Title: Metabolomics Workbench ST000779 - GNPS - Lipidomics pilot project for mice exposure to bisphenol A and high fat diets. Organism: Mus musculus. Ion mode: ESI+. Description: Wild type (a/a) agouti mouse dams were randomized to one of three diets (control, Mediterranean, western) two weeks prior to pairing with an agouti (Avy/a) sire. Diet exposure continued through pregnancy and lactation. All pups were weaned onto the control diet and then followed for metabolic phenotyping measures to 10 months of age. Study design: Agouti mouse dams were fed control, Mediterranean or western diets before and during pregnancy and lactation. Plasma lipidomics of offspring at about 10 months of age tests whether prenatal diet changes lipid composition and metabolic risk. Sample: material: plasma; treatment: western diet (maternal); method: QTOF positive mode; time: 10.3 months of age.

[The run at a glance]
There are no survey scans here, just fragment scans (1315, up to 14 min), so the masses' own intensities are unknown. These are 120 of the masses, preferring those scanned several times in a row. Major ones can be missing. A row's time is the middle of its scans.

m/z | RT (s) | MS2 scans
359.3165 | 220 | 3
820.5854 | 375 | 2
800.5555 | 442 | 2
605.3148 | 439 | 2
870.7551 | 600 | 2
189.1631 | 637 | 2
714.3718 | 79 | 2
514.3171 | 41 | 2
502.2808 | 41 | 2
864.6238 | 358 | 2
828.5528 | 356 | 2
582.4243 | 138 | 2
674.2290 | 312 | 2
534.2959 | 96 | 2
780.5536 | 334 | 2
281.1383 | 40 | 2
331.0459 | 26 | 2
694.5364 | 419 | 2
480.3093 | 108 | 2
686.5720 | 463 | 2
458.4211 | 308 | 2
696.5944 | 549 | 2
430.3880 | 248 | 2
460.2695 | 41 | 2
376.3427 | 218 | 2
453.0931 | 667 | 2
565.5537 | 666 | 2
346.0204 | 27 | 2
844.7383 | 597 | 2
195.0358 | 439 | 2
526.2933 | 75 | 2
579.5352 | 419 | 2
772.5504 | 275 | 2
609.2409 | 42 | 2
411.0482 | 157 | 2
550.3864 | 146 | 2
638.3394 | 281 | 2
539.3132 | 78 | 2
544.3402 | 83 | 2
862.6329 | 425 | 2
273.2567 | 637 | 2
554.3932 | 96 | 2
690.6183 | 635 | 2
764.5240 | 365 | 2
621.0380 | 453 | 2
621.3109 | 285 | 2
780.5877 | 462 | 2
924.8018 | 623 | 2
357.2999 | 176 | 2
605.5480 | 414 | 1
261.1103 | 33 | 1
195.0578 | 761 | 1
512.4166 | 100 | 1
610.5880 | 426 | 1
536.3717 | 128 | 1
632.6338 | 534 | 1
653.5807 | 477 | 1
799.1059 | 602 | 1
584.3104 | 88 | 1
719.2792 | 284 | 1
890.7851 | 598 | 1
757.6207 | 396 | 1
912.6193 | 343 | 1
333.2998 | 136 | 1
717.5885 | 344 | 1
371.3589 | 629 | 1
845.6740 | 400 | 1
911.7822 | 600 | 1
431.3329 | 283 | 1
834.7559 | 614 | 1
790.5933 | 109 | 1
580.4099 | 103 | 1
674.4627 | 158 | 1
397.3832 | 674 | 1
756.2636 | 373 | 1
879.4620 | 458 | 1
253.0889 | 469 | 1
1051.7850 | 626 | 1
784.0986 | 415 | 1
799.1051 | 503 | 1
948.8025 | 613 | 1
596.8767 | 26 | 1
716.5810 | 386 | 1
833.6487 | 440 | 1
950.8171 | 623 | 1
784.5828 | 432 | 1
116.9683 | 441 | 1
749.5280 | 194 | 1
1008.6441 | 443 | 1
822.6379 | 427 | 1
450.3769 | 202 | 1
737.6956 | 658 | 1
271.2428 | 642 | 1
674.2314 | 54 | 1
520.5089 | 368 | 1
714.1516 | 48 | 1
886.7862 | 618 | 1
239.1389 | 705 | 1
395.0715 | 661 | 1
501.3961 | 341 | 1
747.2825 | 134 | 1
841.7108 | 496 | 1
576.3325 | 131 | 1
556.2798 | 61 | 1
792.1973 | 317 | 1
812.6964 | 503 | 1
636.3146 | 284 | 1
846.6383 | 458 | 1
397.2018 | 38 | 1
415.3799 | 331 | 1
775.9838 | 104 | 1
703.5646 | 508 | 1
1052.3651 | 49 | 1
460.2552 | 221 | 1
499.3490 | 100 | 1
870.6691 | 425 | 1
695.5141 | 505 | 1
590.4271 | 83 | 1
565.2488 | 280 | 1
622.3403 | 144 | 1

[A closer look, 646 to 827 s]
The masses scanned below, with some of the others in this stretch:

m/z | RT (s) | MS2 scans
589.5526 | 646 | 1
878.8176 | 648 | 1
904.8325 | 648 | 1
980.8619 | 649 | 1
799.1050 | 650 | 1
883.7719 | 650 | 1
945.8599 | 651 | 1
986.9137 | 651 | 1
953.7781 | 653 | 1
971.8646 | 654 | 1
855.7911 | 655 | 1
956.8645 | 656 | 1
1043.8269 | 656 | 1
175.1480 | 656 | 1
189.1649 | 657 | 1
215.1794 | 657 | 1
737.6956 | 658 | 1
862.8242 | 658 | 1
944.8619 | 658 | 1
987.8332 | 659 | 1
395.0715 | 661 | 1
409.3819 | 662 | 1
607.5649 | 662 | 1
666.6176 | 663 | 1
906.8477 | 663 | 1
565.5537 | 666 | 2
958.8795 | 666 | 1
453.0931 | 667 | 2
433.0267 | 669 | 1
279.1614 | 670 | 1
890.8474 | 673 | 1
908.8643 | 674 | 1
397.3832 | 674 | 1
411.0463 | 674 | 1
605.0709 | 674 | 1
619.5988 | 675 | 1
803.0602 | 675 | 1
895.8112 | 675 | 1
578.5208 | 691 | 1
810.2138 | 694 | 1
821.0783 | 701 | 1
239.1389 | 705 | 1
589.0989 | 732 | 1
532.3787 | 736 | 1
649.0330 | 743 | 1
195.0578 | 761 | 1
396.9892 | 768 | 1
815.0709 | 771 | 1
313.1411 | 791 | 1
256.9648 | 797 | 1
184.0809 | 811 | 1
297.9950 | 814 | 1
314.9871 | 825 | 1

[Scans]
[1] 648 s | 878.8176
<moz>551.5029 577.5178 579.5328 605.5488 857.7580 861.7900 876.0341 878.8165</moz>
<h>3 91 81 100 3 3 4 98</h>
Fragments: 605.5488 C39H73O4+, 579.5328 C37H71O4+, 577.5178 C37H69O4+. Lipid: TG 52:1 (C55H104O6, [M+NH4]+).

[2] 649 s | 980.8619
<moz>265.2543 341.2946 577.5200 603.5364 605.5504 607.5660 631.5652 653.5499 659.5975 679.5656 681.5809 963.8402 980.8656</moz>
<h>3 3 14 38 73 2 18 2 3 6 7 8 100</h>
Fragment formulas: 631.5652 C41H75O4+, 605.5504 C39H73O4+, 603.5364 C39H71O4+, 577.5200 C37H69O4+. triacylglycerol; TG 60:6; C63H110O6; [M+NH4]+.

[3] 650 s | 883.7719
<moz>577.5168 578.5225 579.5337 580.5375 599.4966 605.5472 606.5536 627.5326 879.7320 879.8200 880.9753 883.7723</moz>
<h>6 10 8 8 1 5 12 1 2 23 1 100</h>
Appears at about the same time as scan 1, and the two masses fit one molecule, C55H104O6, as [M+NH4]+ there and [M+Na]+ here. That would make the ion C55H104NaO6+.

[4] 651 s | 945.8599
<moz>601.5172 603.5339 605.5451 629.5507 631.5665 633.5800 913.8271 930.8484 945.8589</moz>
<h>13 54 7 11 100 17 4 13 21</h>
Ion formula C59H113N2O6+; adduct and structure open. This ion alone may not settle the call. (p = 0.93)

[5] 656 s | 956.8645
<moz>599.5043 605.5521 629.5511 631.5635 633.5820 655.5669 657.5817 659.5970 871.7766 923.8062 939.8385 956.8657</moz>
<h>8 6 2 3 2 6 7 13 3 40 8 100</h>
[M+NH4]+ of TG 58:4, C61H110O6 (rule-based lipid annotation).

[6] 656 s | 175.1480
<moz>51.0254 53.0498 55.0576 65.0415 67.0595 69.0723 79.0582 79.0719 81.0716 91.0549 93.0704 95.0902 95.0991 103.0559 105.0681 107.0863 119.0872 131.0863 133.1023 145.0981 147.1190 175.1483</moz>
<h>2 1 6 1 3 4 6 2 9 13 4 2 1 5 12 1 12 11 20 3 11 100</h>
Precursor loses C3H6 to 133.1023. Best ion formula, uncertain: C13H19+. The call may need more than this one scan.

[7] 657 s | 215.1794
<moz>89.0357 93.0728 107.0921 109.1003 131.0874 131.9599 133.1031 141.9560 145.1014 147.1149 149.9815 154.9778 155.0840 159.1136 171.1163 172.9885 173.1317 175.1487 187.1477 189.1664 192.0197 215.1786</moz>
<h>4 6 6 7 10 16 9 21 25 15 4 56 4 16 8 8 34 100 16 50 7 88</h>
Precursor loses C2H4 to 187.1477, C3H6 to 173.1317. Best ion formula, uncertain: C16H23+.

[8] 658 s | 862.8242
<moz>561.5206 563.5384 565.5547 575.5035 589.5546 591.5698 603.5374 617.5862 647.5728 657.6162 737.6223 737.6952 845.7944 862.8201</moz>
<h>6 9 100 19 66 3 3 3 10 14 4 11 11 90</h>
Best ion formula, uncertain: C55H108NO5+.

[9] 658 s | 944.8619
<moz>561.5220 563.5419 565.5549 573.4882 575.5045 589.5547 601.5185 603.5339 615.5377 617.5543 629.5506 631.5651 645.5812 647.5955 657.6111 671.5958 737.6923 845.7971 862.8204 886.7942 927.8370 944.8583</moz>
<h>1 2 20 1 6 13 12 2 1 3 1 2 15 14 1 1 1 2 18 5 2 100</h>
Precursor ion composition C60H114NO6+; no structure assigned.

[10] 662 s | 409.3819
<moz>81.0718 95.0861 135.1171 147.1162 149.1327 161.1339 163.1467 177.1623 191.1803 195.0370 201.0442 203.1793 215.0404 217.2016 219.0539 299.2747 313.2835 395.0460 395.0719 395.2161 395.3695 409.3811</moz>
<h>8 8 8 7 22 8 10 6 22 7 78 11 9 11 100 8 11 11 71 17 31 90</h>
By mass alone: 149.1327 C11H17+, 135.1171 C10H15+, 95.0861 C7H11+.

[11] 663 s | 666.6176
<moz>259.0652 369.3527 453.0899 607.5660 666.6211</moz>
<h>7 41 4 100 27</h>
Best ion formula, uncertain: C45H80NO2+.

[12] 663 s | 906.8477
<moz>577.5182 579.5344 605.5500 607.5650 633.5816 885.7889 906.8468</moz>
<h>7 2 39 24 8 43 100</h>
[M+NH4]+ of TG 54:1, C57H108O6 (rule-based lipid annotation).

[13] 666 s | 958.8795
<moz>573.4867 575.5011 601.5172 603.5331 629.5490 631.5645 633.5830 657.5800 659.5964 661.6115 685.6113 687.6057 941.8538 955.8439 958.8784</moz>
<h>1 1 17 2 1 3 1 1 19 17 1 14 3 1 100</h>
[M+NH4]+ of TG 58:3, C61H112O6 (rule-based lipid annotation).

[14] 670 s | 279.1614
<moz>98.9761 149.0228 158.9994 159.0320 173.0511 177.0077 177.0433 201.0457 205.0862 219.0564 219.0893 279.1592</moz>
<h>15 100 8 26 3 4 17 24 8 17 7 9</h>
Probably not a sample metabolite as such: calcium adduct ion, CaC10H27N2O4+. (p = 0.73)

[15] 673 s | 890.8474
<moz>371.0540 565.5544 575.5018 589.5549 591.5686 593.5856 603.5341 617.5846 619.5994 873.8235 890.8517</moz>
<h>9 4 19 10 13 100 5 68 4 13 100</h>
Fragments: 617.5846 C41H77O3+, 593.5856 C39H77O3+, 589.5549 C39H73O3+, 565.5544 C37H73O3+. Best ion formula, uncertain: C57H112NO5+.

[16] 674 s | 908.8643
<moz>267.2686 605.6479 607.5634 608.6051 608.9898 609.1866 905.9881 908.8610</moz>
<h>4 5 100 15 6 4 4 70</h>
triacylglycerol; TG 54:0; C57H110O6; [M+NH4]+.

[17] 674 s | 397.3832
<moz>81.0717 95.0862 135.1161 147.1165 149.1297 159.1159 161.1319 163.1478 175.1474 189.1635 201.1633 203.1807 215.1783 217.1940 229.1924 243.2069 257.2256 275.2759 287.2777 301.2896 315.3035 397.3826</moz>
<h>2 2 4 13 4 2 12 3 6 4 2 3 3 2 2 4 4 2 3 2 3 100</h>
Ion formula C29H49+; adduct and structure open. (p = 0.96)

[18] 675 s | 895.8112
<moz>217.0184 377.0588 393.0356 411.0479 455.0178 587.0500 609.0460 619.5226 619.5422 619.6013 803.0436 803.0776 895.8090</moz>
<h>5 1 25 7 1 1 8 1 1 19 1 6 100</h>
Ion formula C57H108NaO5+; adduct and structure open. This ion alone may not settle the call.

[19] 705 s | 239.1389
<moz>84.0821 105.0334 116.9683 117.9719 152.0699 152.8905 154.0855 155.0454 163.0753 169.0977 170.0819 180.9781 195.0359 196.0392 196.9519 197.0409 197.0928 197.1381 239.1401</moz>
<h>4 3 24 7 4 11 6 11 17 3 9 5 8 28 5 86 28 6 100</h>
Precursor loses C3H6 to 197.0928. Best ion formula, uncertain: C12H19N2O3+. The call may need more than this one scan.

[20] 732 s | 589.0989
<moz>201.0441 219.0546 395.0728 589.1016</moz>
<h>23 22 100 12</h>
Tentative formulas, best first: C18H25N2O20+, score 0.16; C14H31NaO21P+, score 0.14.

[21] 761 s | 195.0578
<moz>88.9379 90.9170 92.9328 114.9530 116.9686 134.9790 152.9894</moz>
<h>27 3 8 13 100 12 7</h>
Likely inorganic or metal-containing ion. (p = 0.80)

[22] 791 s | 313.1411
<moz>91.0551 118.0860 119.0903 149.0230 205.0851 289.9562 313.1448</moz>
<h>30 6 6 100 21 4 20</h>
By mass alone: 118.0860 C5H12NO2+, 91.0551 C7H7+. Commonly read as 91.0551 (benzyl or tropylium), though other structures fit.

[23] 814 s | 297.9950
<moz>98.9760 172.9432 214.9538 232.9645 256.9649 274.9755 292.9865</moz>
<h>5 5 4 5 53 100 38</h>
Likely inorganic or metal-containing ion. (p = 0.80)

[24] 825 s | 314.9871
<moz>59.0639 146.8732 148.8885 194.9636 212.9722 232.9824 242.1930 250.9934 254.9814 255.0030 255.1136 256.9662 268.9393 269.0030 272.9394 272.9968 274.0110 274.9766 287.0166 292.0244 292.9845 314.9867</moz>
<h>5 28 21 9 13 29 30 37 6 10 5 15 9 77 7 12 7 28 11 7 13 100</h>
Likely inorganic or metal-containing ion. (p = 0.80)

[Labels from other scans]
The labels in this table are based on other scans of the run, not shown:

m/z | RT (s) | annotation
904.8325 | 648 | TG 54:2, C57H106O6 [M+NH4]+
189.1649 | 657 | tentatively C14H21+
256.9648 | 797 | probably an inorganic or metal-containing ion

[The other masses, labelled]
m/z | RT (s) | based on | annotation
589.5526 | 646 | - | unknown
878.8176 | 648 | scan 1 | TG 52:1, C55H104O6 [M+NH4]+
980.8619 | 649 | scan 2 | TG 60:6, C63H110O6 [M+NH4]+
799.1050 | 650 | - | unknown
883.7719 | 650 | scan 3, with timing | probably [M+Na]+ of the molecule that gives 878.8176 (TG 52:1)
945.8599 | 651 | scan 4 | probably C59H113N2O6+
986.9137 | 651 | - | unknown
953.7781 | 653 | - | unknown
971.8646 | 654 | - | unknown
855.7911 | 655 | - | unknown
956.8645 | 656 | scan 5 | TG 58:4, C61H110O6 [M+NH4]+
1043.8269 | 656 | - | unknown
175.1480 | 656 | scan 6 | tentatively C13H19+
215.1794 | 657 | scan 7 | tentatively C16H23+
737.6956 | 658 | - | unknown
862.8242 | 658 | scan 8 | tentatively C55H108NO5+
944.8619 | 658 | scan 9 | C60H114NO6+
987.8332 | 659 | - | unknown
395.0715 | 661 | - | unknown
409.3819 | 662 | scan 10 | unknown
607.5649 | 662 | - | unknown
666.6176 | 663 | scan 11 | tentatively C45H80NO2+
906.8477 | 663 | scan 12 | TG 54:1, C57H108O6 [M+NH4]+
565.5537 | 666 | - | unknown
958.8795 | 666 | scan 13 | TG 58:3, C61H112O6 [M+NH4]+
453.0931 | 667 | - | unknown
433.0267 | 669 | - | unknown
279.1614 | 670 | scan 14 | probably a calcium adduct ion
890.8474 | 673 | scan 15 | tentatively C57H112NO5+
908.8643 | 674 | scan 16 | TG 54:0, C57H110O6 [M+NH4]+
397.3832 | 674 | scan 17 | C29H49+
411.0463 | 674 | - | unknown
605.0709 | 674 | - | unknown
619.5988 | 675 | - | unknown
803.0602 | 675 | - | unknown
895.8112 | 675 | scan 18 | probably C57H108NaO5+
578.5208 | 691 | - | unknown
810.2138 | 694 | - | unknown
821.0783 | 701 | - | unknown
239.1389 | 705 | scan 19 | tentatively C12H19N2O3+
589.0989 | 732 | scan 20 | unknown
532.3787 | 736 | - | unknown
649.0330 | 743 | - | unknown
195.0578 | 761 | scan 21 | probably an inorganic or metal-containing ion
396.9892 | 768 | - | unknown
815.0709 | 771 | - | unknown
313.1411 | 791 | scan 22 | unknown
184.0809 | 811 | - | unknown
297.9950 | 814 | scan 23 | probably an inorganic or metal-containing ion
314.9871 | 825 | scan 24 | probably an inorganic or metal-containing ion

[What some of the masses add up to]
- At 648 s, 2 masses probably come from one molecule, TG 52:1 (C55H104O6): 878.8176 [M+NH4]+ and 883.7719 [M+Na]+.